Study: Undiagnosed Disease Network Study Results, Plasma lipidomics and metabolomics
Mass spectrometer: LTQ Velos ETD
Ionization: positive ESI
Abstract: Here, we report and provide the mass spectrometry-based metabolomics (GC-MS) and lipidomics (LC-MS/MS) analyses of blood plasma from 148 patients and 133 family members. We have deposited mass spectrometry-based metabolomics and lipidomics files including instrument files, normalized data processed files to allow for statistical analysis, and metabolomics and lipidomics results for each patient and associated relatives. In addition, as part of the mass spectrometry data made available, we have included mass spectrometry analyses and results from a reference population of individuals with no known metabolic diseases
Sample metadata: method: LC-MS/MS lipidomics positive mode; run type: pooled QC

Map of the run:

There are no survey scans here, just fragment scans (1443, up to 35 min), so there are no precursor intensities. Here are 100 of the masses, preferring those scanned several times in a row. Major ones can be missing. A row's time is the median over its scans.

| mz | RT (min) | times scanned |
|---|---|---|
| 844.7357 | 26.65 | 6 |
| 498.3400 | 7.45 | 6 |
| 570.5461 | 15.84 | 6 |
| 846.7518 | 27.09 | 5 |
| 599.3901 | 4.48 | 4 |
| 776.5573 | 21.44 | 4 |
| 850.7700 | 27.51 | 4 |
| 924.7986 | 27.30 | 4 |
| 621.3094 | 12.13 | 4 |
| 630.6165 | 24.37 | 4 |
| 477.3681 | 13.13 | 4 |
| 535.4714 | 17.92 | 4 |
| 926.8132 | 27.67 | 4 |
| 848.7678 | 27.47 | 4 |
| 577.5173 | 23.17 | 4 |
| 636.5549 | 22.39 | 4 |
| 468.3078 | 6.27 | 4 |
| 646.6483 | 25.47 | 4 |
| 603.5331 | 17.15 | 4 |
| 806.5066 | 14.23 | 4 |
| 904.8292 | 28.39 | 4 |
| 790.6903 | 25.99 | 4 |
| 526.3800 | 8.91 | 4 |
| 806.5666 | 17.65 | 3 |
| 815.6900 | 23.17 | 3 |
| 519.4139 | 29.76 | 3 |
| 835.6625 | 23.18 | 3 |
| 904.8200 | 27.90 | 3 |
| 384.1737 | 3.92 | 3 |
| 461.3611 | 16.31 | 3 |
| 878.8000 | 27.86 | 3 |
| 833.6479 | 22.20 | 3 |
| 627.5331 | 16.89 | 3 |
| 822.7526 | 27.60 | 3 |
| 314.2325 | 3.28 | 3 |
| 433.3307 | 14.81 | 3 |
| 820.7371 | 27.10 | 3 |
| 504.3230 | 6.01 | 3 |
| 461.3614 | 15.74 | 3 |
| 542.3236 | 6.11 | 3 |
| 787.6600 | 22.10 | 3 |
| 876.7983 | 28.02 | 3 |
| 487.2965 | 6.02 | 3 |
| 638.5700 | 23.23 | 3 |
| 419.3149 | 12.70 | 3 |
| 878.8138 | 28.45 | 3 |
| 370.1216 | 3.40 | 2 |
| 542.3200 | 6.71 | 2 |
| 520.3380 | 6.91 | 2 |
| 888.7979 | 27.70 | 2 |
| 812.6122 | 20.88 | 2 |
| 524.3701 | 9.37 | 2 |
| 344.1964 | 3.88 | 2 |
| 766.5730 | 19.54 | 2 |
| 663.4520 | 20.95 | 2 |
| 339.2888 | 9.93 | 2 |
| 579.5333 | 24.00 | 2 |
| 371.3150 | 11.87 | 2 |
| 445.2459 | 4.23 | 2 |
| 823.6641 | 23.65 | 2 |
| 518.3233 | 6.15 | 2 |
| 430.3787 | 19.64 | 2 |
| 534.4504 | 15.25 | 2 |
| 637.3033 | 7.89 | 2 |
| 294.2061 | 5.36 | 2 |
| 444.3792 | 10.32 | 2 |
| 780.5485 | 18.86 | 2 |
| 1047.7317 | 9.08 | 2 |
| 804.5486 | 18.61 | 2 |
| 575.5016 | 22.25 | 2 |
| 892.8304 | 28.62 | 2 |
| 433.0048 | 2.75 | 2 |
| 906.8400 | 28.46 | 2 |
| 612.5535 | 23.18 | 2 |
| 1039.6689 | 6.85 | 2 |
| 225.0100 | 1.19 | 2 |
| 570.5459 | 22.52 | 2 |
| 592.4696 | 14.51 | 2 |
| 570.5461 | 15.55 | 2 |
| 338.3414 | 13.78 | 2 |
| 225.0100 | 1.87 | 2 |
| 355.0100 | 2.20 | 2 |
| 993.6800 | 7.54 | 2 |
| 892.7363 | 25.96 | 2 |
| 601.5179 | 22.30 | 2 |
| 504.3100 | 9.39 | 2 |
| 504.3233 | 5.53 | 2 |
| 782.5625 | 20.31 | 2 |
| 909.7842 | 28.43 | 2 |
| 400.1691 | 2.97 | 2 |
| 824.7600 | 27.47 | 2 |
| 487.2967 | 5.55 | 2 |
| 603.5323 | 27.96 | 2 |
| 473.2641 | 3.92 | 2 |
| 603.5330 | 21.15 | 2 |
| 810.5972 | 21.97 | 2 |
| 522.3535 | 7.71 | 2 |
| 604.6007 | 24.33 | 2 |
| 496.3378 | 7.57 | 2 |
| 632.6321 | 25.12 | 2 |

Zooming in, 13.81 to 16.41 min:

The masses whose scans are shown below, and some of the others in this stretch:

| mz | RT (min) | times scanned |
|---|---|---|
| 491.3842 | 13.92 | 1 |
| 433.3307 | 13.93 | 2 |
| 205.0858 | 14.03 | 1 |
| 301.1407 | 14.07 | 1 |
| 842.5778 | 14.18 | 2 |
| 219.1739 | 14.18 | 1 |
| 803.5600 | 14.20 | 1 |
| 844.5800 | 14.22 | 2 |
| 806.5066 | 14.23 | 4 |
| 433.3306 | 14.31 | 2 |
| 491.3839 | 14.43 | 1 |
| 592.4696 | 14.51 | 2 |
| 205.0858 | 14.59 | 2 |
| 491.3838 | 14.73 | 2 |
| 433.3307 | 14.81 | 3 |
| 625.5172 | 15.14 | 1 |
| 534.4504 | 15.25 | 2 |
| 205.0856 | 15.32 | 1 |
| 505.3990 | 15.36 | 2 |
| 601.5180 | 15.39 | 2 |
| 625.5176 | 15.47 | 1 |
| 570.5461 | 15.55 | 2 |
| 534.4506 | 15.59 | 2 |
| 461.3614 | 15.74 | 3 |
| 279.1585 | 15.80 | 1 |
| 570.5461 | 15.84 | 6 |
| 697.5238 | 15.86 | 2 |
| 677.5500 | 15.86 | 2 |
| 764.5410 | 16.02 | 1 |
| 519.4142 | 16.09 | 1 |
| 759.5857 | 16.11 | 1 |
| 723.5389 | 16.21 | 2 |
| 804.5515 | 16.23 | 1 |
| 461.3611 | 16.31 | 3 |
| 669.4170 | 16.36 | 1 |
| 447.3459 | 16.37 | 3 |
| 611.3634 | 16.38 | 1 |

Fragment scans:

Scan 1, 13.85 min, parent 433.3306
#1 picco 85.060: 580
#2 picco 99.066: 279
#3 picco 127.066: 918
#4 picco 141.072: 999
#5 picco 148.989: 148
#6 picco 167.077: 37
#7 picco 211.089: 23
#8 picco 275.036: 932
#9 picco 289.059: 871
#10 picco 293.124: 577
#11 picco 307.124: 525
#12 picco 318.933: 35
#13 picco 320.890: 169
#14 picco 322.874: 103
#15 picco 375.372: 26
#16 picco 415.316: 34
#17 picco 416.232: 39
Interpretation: Best ion formula, uncertain: C27H45O4+. This scan alone may not settle the call. Some main peaks are unassigned, so the spectrum may be mixed.

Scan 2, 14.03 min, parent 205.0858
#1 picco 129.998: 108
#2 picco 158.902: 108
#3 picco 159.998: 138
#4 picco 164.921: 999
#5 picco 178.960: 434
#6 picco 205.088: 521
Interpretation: Likely inorganic or metal-containing ion. This scan alone may not settle the call.

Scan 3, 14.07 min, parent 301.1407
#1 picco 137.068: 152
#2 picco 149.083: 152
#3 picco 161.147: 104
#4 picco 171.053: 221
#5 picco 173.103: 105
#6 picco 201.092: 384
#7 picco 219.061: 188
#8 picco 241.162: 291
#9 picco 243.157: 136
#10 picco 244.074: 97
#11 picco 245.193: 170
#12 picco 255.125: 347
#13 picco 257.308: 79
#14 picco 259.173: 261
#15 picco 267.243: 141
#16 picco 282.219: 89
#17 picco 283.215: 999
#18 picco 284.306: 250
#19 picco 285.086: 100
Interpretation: Ion formula C16H22NaO4+; adduct and structure open. This ion alone may not settle the call.

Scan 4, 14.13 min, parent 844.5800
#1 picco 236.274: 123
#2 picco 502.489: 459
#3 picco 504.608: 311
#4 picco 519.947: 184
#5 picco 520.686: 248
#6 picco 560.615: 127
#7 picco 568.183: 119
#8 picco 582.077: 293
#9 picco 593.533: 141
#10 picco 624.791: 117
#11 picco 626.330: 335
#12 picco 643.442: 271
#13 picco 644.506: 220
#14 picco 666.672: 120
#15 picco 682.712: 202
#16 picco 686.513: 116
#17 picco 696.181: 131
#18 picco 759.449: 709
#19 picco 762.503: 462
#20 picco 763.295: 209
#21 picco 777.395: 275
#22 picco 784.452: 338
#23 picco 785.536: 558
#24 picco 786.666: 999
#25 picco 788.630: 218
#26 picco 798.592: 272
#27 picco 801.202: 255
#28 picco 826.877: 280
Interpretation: Best ion formula, uncertain: C49H83NO8P+. This scan alone may not settle the call. Some main peaks are unassigned, so the spectrum may be mixed.

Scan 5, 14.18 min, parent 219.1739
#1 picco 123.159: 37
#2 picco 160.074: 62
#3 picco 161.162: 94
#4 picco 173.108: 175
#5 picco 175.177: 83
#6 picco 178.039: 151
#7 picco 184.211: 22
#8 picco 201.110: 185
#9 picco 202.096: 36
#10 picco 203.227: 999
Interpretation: Ion formula C15H23O+; adduct and structure open. This scan alone may not settle the call. Some main peaks are unassigned, so the spectrum may be mixed.

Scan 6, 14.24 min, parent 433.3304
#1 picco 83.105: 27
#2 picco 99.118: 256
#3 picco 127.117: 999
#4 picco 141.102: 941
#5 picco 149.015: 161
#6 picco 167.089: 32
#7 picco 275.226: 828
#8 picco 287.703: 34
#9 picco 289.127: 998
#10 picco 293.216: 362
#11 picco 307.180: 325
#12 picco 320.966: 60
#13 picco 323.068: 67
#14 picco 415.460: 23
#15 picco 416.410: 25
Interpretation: Best ion formula, uncertain: C27H45O4+. This scan alone may not settle the call. Some main peaks are unassigned, so the spectrum may be mixed.

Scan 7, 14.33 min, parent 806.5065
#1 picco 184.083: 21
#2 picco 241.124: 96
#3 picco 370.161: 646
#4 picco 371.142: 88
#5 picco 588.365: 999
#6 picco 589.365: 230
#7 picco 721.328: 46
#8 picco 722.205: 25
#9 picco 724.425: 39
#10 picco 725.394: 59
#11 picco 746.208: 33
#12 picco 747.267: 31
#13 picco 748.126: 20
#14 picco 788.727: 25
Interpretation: Likely formula C48H69N3O6 ([M+Na]+, ion C48H69N3NaO6+). Likely class: Benzene and substituted derivatives. This scan alone may not settle the call.

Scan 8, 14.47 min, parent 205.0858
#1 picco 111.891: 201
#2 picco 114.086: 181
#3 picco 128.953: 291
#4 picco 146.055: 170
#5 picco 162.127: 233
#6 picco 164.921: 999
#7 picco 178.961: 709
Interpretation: Likely inorganic or metal-containing ion. This scan alone may not settle the call.

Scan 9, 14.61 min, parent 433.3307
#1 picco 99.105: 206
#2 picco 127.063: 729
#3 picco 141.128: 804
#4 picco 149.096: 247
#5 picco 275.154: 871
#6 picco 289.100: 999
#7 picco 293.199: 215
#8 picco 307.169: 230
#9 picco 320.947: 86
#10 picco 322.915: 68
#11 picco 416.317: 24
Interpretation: Best ion formula, uncertain: C27H45O4+. This scan alone may not settle the call. Some main peaks are unassigned, so the spectrum may be mixed.

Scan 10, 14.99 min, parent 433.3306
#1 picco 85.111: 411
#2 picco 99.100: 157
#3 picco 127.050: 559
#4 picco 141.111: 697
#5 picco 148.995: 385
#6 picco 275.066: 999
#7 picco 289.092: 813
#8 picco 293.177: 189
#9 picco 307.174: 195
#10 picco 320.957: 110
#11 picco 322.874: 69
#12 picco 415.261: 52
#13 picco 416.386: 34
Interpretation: Best ion formula, uncertain: C27H45O4+. This scan alone may not settle the call. Some main peaks are unassigned, so the spectrum may be mixed.

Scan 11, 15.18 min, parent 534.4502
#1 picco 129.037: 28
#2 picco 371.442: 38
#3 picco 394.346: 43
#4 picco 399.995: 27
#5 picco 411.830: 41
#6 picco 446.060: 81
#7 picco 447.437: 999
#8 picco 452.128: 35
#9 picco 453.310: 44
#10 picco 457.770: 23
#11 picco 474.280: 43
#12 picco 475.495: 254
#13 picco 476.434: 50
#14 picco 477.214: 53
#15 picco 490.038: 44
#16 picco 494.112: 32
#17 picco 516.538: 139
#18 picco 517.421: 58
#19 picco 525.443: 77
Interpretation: Best ion formula, uncertain: C33H60NO4+. This scan alone may not settle the call.

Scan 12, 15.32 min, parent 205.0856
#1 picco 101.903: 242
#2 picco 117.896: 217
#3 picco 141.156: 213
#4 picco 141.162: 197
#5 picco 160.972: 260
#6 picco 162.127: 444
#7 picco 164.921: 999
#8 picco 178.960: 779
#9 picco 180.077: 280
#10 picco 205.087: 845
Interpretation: Best ion formula, uncertain: C12H13O3+. This scan alone may not settle the call.

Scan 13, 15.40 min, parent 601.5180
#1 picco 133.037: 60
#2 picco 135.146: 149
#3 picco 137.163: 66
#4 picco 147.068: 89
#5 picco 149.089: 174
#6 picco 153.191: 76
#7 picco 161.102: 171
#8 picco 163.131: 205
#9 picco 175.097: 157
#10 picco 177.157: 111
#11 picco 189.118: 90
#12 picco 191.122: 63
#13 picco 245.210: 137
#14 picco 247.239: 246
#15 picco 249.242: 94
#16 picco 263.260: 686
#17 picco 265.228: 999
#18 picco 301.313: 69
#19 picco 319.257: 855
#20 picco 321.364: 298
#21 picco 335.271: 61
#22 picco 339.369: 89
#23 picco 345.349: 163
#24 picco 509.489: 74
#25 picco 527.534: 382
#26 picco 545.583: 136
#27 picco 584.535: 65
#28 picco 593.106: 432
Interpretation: Best ion formula, uncertain: C39H69O4+. This scan alone may not settle the call. Some main peaks are unassigned, so the spectrum may be mixed.

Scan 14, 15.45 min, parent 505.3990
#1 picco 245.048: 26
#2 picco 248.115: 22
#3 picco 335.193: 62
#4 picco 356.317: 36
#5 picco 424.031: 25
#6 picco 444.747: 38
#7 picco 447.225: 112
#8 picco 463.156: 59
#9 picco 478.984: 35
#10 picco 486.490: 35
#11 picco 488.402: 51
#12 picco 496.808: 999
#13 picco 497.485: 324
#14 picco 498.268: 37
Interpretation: Best ion formula, uncertain: C30H53N2O4+. This scan alone may not settle the call. Some main peaks are unassigned, so the spectrum may be mixed.

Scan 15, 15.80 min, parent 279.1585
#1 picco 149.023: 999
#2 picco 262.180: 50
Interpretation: Likely formula C16H22O4 ([M+H]+, ion C16H23O4+). Likely class: Benzene and substituted derivatives.
Peak formulas, by exact mass: 149.023: C8H5O3+

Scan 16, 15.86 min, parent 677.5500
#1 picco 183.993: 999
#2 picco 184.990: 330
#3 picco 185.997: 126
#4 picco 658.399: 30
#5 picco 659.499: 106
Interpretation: Likely inorganic or metal-containing ion. This scan alone may not settle the call.

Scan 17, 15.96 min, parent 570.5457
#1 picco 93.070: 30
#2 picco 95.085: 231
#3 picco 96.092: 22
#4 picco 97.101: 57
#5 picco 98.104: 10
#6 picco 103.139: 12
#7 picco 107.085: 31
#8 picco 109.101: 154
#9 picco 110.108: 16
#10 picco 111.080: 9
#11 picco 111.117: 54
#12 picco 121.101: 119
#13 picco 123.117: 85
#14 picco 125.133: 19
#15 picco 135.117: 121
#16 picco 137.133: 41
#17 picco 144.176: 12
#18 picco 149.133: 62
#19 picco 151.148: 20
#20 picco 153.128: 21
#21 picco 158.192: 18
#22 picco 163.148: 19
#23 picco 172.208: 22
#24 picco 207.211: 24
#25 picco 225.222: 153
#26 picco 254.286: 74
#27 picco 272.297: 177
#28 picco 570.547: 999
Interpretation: By mass alone: 163.148 C12H19+, 153.128 C10H17O+, 151.148 C11H19+, 149.133 C11H17+, 137.133 C10H17+, 135.117 C10H15+, 125.133 C9H17+, 123.117 C9H15+, 121.101 C9H13+, 111.117 C8H15+, 109.101 C8H13+, 107.085 C8H11+, 97.101 C7H13+, 95.085 C7H11+, 93.070 C7H9+. Formula: undetermined. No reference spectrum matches.

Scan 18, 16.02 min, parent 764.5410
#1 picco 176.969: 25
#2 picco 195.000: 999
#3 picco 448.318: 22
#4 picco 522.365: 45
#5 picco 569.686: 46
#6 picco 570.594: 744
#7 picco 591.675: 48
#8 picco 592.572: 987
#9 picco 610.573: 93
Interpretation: Best ion formula, uncertain: C40H79NO10P+.

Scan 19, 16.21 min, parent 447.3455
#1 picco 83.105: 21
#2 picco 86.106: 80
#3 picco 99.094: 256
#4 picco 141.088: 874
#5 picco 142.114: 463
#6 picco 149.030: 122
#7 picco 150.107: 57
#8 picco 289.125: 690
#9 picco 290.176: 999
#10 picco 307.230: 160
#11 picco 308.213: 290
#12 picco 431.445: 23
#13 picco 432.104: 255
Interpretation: Best ion formula, uncertain: C28H47O4+. This scan alone may not settle the call. Some main peaks are unassigned, so the spectrum may be mixed.

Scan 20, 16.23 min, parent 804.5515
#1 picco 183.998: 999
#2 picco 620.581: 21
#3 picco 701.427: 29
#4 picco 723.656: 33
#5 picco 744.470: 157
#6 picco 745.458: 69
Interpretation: Best ion formula, uncertain: C46H79NO8P+. This scan alone may not settle the call. Some main peaks are unassigned, so the spectrum may be mixed.

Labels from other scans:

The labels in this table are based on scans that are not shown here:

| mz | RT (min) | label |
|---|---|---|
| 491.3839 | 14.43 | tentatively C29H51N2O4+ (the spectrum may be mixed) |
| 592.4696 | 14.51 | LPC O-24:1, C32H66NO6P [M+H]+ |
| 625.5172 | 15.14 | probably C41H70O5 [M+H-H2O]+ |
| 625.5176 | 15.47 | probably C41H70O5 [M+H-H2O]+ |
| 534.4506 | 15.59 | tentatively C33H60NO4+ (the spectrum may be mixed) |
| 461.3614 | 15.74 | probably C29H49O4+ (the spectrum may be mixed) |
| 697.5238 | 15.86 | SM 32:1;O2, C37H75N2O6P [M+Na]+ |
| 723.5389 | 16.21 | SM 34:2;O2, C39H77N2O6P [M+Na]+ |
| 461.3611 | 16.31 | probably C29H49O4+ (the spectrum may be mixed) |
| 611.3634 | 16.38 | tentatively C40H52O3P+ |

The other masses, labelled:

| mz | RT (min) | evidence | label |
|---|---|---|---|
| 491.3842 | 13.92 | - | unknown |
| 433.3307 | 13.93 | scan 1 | tentatively C27H45O4+ (the spectrum may be mixed) |
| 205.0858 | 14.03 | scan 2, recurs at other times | probably an inorganic or metal-containing ion (perhaps background, or a peak's tail) |
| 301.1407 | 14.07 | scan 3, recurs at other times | probably C16H22NaO4+ (perhaps background, or a peak's tail) |
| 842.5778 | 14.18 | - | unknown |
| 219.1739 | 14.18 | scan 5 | probably C15H23O+ (the spectrum may be mixed) |
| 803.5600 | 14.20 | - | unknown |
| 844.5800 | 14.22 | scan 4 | tentatively C49H83NO8P+ (the spectrum may be mixed) |
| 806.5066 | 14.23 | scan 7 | probably C48H69N3O6 [M+Na]+ |
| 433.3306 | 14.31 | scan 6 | tentatively C27H45O4+ (the spectrum may be mixed) |
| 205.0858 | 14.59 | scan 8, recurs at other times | probably an inorganic or metal-containing ion (perhaps background, or a peak's tail) |
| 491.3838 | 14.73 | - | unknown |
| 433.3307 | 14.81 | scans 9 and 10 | tentatively C27H45O4+ (the spectrum may be mixed) |
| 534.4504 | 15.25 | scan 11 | tentatively C33H60NO4+ |
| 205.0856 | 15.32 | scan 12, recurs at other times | tentatively C12H13O3+ (perhaps background, or a peak's tail) |
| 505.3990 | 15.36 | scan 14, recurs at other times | tentatively C30H53N2O4+ (the spectrum may be mixed) (perhaps background, or a peak's tail) |
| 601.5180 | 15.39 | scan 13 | tentatively C39H69O4+ (the spectrum may be mixed) |
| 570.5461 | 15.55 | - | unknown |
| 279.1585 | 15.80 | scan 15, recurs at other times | probably C16H22O4 [M+H]+ (perhaps background, or a peak's tail) |
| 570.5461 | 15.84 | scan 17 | unknown |
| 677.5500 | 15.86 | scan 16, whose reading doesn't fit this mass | unknown |
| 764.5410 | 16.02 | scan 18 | tentatively C40H79NO10P+ |
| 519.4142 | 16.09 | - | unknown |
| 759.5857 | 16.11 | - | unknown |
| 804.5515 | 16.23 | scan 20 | tentatively C46H79NO8P+ (the spectrum may be mixed) |
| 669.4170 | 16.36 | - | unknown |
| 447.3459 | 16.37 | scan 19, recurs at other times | tentatively C28H47O4+ (the spectrum may be mixed) (perhaps background, or a peak's tail) |